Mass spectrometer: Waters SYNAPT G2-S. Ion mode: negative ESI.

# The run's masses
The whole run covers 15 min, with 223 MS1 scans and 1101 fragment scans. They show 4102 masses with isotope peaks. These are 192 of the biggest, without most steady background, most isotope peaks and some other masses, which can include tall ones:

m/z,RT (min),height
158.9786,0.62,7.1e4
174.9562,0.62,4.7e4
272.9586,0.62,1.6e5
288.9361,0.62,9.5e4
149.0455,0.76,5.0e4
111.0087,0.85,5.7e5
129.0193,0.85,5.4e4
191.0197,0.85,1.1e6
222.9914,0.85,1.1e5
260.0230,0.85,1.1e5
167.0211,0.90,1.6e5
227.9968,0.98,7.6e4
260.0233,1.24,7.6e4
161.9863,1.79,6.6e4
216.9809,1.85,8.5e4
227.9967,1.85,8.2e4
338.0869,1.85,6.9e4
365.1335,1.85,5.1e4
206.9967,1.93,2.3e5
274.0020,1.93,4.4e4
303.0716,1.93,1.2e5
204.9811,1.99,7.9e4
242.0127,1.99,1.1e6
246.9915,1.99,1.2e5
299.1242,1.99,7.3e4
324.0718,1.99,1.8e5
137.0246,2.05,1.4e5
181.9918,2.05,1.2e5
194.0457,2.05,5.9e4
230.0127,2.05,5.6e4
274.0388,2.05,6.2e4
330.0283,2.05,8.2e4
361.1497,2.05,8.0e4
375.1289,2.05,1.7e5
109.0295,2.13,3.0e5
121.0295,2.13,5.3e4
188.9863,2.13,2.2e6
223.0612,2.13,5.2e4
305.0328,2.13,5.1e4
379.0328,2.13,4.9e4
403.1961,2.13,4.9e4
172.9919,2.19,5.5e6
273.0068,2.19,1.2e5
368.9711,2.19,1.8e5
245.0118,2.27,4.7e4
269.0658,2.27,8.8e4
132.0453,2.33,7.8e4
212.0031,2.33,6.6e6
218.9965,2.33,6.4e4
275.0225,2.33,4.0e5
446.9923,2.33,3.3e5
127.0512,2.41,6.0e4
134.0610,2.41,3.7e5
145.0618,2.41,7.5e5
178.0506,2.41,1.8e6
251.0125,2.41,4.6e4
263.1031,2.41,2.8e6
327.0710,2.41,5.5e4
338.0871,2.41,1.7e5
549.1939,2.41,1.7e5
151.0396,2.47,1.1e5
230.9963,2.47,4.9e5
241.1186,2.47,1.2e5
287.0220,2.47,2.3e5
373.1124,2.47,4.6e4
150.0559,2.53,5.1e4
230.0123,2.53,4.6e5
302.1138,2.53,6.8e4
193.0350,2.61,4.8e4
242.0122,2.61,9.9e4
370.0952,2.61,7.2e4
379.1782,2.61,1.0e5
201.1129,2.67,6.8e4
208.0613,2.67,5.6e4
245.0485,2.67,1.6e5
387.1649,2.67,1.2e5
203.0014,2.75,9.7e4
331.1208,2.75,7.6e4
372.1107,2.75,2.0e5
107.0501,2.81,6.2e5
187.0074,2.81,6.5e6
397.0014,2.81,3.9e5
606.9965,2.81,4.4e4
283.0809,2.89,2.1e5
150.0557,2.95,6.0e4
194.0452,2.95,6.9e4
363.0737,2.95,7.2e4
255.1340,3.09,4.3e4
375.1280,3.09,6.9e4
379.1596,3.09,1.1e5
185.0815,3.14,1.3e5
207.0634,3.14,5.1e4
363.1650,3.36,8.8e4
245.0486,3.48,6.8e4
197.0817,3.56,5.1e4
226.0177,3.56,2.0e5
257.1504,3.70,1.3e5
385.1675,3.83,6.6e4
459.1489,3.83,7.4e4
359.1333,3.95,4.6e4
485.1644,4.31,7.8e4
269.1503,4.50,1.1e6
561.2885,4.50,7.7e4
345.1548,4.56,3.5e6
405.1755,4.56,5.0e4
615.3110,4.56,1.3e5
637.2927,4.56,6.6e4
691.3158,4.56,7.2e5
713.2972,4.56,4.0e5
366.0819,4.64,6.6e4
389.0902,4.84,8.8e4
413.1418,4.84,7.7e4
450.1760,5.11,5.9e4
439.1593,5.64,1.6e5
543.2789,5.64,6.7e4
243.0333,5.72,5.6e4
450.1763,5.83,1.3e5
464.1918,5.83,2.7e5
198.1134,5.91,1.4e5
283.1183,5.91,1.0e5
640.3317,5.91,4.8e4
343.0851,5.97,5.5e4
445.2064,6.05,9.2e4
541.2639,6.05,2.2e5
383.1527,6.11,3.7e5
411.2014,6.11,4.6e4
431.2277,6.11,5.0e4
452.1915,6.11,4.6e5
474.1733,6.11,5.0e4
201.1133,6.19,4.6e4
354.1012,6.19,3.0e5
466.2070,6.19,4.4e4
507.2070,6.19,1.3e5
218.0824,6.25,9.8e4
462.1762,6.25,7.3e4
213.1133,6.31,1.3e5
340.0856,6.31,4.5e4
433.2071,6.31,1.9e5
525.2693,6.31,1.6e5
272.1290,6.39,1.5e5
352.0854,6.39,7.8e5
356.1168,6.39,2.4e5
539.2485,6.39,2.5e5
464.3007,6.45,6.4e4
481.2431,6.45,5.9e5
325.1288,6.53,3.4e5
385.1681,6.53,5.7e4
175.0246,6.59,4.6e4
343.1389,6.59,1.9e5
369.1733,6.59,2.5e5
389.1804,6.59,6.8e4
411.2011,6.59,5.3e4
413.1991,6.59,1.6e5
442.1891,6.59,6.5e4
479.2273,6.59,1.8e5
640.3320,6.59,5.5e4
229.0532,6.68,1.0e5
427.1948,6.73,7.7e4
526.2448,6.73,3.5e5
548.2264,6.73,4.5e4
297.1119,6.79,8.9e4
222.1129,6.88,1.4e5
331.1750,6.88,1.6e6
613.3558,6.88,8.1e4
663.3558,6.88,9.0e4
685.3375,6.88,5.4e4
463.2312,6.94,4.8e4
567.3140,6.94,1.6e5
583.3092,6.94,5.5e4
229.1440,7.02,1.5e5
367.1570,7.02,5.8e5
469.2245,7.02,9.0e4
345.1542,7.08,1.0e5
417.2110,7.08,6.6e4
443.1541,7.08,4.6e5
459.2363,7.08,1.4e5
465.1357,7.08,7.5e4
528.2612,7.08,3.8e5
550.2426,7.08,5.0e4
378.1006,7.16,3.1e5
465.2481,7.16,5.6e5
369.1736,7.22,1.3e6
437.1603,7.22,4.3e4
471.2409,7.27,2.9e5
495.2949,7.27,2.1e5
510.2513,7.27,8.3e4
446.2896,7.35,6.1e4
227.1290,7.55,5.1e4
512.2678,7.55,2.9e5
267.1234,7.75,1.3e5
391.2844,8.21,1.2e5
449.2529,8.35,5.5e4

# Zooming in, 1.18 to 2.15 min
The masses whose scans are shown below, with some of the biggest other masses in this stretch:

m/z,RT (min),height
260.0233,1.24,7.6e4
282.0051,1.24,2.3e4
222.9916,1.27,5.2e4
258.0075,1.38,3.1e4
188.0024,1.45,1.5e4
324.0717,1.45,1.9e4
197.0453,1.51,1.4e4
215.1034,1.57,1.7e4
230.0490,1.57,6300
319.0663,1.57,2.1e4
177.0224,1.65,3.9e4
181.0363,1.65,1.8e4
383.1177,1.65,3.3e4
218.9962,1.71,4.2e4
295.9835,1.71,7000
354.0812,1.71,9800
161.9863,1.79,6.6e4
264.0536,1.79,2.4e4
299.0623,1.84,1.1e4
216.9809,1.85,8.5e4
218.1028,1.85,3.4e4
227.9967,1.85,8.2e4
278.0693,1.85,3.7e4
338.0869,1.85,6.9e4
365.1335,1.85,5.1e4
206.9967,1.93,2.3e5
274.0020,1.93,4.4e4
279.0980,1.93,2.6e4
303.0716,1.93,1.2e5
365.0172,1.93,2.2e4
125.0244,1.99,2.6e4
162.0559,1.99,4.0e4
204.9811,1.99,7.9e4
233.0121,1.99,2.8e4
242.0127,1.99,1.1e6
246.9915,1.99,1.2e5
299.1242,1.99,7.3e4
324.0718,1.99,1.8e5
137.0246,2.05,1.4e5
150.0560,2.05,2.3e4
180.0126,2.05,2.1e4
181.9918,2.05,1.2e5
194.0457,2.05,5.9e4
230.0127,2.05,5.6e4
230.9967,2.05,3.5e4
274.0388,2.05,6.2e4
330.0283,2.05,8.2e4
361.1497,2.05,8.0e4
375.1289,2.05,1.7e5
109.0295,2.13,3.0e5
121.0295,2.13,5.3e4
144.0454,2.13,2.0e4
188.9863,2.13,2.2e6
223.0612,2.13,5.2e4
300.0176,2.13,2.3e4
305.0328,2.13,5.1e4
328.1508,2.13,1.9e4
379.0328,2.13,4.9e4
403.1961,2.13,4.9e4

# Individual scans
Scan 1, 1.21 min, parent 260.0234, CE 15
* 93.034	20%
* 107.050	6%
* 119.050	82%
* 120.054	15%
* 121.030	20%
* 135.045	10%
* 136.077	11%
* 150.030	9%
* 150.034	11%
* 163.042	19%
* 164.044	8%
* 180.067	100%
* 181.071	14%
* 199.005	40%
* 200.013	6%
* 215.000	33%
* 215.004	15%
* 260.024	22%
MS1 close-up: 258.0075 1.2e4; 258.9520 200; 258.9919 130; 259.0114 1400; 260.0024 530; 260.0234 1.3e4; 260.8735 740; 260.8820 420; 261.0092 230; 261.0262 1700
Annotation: Ion formula C9H10NO6S-; adduct and structure open.
Fragment ions: 260.024: precursor; 180.067: C9H10NO3- (loss of SO3); 136.077: C8H10NO-; 135.045: C8H7O2-; 121.030: C7H5O2-; 119.050: C8H7O-; 107.050: C7H7O-; 93.034: C6H5O-

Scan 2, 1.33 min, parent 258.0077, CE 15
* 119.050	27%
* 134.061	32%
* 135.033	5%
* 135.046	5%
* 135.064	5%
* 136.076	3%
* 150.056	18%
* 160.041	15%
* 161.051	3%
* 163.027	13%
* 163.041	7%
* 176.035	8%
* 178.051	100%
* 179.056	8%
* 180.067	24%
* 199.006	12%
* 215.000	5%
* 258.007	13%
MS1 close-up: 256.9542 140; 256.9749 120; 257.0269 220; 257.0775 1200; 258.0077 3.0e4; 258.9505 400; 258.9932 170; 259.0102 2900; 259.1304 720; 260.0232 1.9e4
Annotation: C9H8NO6S-; most likely C9H9NO6S as [M-H]-. No structure assigned.
Fragment ions: 258.007: precursor; 199.006: C8H7O4S- (loss of CHNO2); 178.051: C9H8NO3- (loss of SO3); 176.035: C9H6NO3- (loss of H2O3S); 163.041: C9H7O3- (loss of HNO3S); 160.041: C9H6NO2- (loss of H2O4S); 150.056: C8H8NO2-; 135.046: C8H7O2-; 134.061: C8H8NO-; 119.050: C8H7O-

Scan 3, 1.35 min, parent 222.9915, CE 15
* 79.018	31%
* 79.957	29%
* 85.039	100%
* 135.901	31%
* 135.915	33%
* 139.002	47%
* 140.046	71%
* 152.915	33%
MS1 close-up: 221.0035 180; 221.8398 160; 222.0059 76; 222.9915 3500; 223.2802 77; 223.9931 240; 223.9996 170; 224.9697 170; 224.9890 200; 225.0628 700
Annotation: Tentative composition C6H7O7S-. Another ion of the same compound would help confirm this. Much of the strong signal is not assigned to this ion.

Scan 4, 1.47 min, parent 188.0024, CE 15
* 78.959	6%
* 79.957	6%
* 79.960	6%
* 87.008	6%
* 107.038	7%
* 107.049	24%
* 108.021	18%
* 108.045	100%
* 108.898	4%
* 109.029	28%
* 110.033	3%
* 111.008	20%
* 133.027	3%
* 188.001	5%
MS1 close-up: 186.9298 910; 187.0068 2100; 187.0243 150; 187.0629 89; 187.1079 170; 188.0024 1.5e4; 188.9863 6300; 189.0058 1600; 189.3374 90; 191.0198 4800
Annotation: Ion formula C6H6NO4S-; adduct and structure open.
Fragment ions: 188.001: precursor; 111.008: C5H3O3- (loss of CH3NOS); 109.029: C6H5O2- (loss of HNO2S); 108.045: C6H6NO- (loss of SO3); 87.008: C3H3O3-

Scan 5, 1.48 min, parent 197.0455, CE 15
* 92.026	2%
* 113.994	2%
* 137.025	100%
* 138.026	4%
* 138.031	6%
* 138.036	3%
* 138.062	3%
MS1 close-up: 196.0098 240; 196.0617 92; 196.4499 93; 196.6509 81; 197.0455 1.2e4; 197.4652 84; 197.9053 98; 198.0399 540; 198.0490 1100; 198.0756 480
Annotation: Ion formula C9H9O5-; adduct and structure open.
Fragment ions: 137.025: C7H5O3- (loss of C2H4O2)

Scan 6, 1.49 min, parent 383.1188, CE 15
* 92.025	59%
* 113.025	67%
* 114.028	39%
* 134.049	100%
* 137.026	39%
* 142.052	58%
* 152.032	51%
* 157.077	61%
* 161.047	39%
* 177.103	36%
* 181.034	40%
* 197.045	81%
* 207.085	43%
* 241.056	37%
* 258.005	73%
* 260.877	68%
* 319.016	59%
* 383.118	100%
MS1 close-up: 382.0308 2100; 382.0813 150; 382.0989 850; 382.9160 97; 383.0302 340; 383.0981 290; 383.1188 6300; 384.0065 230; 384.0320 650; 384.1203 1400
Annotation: Tentative composition C14H23O12-. A better scan would help confirm this. Much of the strong signal is not assigned to this ion.

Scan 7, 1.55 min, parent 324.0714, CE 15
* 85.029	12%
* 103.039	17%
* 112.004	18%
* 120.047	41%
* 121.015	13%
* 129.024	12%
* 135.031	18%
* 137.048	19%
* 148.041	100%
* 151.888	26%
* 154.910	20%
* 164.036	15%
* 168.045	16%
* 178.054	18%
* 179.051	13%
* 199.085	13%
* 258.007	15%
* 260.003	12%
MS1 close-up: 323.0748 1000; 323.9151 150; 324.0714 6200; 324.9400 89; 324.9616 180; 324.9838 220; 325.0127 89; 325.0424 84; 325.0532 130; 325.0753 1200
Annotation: Tentative composition C14H14NO8-. A better scan would help confirm this.
Fragment ions: 179.051: C13H7O-; 168.045: C11H6NO-; 164.036: C8H6NO3-; 148.041: C8H6NO2-; 135.031: C4H7O5-; 121.015: C3H5O5-; 112.004: C4H2NO3-; 103.039: C4H7O3-; 85.029: C4H5O2-

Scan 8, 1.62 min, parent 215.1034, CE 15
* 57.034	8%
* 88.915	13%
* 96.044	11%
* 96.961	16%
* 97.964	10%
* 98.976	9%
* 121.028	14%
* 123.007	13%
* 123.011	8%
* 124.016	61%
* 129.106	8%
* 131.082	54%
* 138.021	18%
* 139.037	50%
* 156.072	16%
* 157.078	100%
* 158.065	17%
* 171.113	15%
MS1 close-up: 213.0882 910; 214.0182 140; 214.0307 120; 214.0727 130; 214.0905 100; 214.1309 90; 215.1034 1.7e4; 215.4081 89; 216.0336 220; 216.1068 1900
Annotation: Tentative composition C9H15N2O4-. Much of the strong signal is not assigned to this ion.

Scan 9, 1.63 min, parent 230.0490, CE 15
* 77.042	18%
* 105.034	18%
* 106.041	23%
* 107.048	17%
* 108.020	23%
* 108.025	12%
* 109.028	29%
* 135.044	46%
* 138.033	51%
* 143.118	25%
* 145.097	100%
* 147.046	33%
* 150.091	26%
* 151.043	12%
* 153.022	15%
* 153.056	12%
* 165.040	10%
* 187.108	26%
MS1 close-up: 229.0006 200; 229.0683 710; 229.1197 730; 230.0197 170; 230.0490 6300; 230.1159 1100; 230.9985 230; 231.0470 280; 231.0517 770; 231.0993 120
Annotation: C9H12NO4S-; most likely C9H13NO4S as [M-H]-. No structure assigned. A better scan would help confirm this.
Fragment ions: 153.056: C8H9O3- (loss of CH3NOS); 153.022: C4H9O4S- (loss of C5H3N); 150.091: C9H12NO- (loss of SO3); 147.046: C9H7O2-; 135.044: C8H7O2- (loss of CH5NO2S); 109.028: C6H5O2-; 105.034: C7H5O-
Structure candidates for C9H13NO4S [M-H]-, most likely first: 0.10 CN(C)Cc1cccc(OS(=O)(=O)O)c1 (in silico); 0.90 other

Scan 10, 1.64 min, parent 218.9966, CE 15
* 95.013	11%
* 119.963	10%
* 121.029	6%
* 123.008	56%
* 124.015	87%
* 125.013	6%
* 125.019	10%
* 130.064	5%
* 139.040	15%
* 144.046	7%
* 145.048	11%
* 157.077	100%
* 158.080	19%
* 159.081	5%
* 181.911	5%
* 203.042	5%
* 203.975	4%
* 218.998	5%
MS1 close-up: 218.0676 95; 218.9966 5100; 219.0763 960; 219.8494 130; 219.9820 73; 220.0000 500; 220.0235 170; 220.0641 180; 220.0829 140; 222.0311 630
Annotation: Ion formula C7H7O6S-; adduct and structure open. A better scan would help confirm this.

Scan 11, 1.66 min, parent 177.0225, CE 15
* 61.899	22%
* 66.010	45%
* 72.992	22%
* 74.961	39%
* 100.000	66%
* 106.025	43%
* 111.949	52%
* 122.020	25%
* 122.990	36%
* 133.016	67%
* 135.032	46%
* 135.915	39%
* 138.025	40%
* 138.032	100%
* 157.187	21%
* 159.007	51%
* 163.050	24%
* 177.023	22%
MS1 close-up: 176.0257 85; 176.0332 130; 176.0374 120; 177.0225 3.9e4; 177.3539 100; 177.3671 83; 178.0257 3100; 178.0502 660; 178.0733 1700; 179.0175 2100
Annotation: Neutral losses: 3 H2O to 122.990.

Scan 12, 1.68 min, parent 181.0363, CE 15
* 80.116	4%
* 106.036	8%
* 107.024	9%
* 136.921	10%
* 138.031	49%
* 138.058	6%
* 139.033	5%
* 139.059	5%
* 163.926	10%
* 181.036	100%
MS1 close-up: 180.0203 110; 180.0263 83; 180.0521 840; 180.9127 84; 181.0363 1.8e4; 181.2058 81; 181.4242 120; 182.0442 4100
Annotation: C6H5N4O3-; most likely C6H6N4O3 as [M-H]-. No structure assigned.
Fragment ions: 181.036: precursor; 138.031: C5H4N3O2- (loss of HNCO); 107.024: C5H3N2O- (loss of CH2N2O2)
Structure candidates for C6H6N4O3 [M-H]-, most likely first: 0.08 1-methyluric acid, Cn1c(=O)[nH]c2[nH]c(=O)[nH]c2c1=O; 0.03 NC(=O)Nc1ccncc1[N+](=O)[O-] (in silico); 0.89 other

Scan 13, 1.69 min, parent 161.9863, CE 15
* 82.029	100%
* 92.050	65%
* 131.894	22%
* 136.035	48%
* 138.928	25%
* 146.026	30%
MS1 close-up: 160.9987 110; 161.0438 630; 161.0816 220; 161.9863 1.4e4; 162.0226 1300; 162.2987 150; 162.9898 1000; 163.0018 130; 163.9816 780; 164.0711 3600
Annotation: Tentative composition C4H4NO4S-. Much of the strong signal is not assigned to this ion.

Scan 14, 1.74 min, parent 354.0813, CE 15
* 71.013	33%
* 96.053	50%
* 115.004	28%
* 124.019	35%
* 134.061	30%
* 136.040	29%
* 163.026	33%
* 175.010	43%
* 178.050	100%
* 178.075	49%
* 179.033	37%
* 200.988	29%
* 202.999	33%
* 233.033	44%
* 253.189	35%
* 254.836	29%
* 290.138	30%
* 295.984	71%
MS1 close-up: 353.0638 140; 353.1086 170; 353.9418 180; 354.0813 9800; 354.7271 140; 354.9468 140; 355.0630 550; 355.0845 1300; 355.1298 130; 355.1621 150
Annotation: Neutral losses: C6H8O6 to 178.050.

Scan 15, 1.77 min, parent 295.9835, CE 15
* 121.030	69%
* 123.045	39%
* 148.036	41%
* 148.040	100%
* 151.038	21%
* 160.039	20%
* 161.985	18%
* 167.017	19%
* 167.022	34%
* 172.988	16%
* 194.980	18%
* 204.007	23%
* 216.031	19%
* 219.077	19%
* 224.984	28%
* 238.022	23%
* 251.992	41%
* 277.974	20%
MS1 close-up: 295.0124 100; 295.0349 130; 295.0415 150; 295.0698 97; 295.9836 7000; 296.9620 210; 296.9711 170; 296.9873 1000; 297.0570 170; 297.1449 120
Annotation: C9H7NNaO7S-; most likely C8H7NO5S as [M-H+HCOONa]-. No structure assigned. Another ion of the same compound would help confirm this.
Fragment ions: 277.974: C9H5NNaO6S- (loss of H2O); 224.984: C7H6NaO5S- (loss of C2HNO2); 160.039: C7H7NNaO2-; 148.040: C8H6NO2-; 123.045: C7H7O2-; 121.030: C7H5O2-

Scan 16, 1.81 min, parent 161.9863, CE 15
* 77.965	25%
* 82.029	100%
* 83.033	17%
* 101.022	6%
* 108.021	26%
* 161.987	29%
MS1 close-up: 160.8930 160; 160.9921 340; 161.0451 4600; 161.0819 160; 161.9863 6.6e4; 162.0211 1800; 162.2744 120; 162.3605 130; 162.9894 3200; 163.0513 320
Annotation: Tentatively Acesulfame, CC1=CC(=O)NS(=O)(=O)O1 or a related isomer (C4H5NO4S, [M-H]-).
Fragment ions: 161.987: precursor; 82.029: C4H4NO- (loss of SO3)
Structure candidates for C4H5NO4S [M-H]-, most likely first: 0.21 Acesulfame, CC1=CC(=O)NS(=O)(=O)O1; 0.79 other

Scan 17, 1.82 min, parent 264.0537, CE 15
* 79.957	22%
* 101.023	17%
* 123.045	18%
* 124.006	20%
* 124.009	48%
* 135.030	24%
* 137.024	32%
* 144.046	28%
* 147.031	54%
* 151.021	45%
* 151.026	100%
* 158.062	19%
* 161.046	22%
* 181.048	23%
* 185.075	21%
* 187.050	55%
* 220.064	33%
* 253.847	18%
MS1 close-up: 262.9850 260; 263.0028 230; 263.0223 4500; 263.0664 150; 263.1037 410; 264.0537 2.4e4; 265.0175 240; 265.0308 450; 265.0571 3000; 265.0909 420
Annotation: Tentative composition C12H10NO6-. A better scan would help confirm this.

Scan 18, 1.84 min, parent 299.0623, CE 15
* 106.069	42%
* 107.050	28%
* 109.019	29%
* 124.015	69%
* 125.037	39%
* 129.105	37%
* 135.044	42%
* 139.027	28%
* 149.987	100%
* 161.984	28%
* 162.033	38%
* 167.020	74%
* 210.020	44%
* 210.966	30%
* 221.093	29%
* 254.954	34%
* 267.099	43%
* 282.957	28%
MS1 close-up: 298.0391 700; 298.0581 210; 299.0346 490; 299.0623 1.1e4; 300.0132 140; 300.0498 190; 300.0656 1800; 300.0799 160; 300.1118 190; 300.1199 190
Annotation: Tentative composition C10H11N4O7-. A better scan would help confirm this.

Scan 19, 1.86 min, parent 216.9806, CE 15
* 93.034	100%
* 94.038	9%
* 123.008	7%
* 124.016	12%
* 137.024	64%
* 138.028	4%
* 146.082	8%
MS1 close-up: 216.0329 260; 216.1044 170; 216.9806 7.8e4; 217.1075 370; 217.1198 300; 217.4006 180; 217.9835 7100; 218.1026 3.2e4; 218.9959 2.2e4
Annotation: Tentative composition C7H5O6S-.
Fragment ions: 137.024: C7H5O3- (loss of SO3); 93.034: C6H5O-
Structure candidates for C7H6O6S [M-H]-, most likely first: 0.11 4-Hydroxybenzoic acid sulfate, O=C(O)c1ccc(OS(=O)(=O)O)cc1; 0.10 3-Hydroxybenzoic acid sulfate, O=C(O)c1cccc(OS(=O)(=O)O)c1; 0.79 other

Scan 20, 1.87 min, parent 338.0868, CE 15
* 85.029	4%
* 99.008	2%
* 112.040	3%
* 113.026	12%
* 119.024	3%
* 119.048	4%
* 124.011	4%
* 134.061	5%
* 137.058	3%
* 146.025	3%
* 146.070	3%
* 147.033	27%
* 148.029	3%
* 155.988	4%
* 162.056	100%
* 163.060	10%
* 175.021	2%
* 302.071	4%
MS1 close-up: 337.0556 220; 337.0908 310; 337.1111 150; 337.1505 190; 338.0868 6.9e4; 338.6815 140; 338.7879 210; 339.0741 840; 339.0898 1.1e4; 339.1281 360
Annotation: C15H16NO8-; most likely C15H17NO8 as [M-H]-. No structure assigned.
Fragment ions: 162.056: C9H8NO2-; 134.061: C8H8NO-; 113.026: C5H5O3-; 85.029: C4H5O2-
Structure candidates for C15H17NO8 [M-H]-, most likely first: 0.14 CC1C(=O)Nc2ccc(OC3OC(C(=O)O)C(O)C(O)C3O)cc21 (in silico); 0.86 other

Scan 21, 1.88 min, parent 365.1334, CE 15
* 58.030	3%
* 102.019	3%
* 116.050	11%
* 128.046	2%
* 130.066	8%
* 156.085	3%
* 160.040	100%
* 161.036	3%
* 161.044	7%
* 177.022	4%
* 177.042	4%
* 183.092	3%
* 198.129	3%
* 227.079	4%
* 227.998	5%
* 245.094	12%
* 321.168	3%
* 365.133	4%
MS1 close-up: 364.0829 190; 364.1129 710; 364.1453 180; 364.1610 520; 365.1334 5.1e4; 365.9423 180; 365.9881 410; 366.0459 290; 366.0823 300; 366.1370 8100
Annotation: [M-H]- of C17H22N2O7; probably Tryptophan 2-C-mannoside, NC(Cc1c(C2OC(CO)C(O)C(O)C2O)[nH]c2ccccc12)C(=O)O or a near isomer. A better scan would help confirm this.
Fragment ions: 365.133: precursor; 245.094: C13H13N2O3-; 160.040: C9H6NO2-; 130.066: C9H8N-; 116.050: C8H6N-
Structure candidates for C17H22N2O7 [M-H]-, most likely first: 0.07 Tryptophan 2-C-mannoside, NC(Cc1c(C2OC(CO)C(O)C(O)C2O)[nH]c2ccccc12)C(=O)O; 0.04 O=C(O)C1Cc2c([nH]c3ccccc23)C(C(O)C(O)C(O)C(O)CO)N1; 0.89 other

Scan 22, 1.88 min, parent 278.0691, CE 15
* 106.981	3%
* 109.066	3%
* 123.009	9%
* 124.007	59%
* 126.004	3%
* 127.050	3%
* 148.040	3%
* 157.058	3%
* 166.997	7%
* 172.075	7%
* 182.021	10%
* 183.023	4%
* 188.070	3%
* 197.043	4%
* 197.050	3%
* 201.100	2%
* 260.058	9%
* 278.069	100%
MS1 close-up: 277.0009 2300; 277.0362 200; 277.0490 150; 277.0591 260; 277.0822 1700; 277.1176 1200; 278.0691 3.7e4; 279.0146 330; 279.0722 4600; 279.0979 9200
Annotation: C10H16NO6S-; most likely C10H17NO6S as [M-H]-. No structure assigned.
Fragment ions: 278.069: precursor; 260.058: C10H14NO5S- (loss of H2O); 197.050: C6H13O5S- (loss of C4H3NO); 148.040: C8H6NO2-; 126.004: CH4NO6-; 124.007: C2H6NO3S-; 109.066: C7H9O-; 106.981: C2H3O3S-

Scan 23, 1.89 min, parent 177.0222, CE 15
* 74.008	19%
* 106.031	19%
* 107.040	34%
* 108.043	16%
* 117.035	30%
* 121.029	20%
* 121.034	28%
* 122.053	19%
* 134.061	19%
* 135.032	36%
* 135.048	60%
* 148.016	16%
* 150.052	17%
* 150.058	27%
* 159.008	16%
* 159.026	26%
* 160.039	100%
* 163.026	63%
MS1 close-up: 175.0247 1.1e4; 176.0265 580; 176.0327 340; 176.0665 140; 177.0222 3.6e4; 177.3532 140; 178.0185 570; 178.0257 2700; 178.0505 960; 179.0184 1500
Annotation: Tentative composition C6H7O6-. What was isolated is the M+2 isotope of that ion.

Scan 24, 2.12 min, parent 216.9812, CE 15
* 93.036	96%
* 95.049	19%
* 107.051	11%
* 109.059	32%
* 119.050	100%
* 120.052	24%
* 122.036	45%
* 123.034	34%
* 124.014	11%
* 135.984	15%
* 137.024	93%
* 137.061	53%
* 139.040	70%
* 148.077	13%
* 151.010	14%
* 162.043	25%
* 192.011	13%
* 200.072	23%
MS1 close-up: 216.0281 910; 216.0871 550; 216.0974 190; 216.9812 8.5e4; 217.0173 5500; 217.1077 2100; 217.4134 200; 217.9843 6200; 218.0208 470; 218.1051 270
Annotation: C7H5O6S-; most likely C7H6O6S as [M-H]-. No structure assigned. Much of the strong signal is not assigned to this ion.

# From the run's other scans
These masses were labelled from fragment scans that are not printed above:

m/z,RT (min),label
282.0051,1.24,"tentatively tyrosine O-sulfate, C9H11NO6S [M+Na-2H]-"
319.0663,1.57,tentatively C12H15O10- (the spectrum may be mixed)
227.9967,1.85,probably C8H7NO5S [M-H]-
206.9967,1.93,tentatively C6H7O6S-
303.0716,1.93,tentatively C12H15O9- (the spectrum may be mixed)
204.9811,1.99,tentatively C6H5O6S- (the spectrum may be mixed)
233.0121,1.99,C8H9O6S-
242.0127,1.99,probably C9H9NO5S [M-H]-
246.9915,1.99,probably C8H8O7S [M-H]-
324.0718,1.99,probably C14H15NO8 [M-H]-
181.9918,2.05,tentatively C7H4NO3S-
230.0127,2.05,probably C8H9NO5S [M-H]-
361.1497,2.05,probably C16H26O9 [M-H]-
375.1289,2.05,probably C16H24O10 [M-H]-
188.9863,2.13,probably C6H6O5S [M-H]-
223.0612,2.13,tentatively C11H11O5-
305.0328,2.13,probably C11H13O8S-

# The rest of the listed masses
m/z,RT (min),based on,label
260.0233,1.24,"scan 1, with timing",probably [M-H]- of the molecule that gives 282.0051 (tentatively tyrosine O-sulfate)
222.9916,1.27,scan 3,tentatively C6H7O7S- (the spectrum may be mixed)
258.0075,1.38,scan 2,probably C9H9NO6S [M-H]-
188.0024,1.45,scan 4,C6H6NO4S-
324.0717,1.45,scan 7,tentatively C14H14NO8-
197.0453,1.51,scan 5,C9H9O5-
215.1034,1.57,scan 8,tentatively C9H15N2O4- (the spectrum may be mixed)
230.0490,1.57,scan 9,probably C9H13NO4S [M-H]-
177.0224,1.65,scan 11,unlabelled
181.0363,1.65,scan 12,probably C6H6N4O3 [M-H]-
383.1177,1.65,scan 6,tentatively C14H23O12- (the spectrum may be mixed)
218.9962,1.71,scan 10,probably C7H7O6S-
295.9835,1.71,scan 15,probably C8H7NO5S [M-H+HCOONa]-
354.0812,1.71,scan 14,unlabelled
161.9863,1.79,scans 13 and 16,"tentatively Acesulfame or an isomer, C4H5NO4S [M-H]-"
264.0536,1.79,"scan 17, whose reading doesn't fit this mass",unlabelled
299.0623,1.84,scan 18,tentatively C10H11N4O7-
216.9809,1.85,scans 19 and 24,probably C7H6O6S [M-H]- (the spectrum may be mixed)
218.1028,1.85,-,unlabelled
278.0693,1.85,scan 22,probably C10H17NO6S [M-H]-
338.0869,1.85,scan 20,probably C15H17NO8 [M-H]-
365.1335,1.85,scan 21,"likely Tryptophan 2-C-mannoside or an isomer, C17H22N2O7 [M-H]-"
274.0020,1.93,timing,probably [M+HCOO]- of the molecule that gives 227.9967 (C8H7NO5S)
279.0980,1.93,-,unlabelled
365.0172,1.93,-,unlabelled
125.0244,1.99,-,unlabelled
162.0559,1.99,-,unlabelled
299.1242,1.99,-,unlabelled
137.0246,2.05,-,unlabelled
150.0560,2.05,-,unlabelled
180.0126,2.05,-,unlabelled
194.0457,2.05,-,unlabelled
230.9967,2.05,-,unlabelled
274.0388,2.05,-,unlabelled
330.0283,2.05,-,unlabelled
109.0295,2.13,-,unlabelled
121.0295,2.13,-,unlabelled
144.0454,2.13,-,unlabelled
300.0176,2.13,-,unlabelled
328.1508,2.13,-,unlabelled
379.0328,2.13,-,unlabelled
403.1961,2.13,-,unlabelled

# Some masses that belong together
- At 1.24 min, 2 masses probably come from one molecule, tentatively tyrosine O-sulfate (C9H11NO6S): 282.0051 [M+Na-2H]- and 260.0233 [M-H]-.
- At 1.85 min, 2 masses probably come from one molecule, C8H7NO5S: 227.9967 [M-H]- and 274.0020 [M+HCOO]-.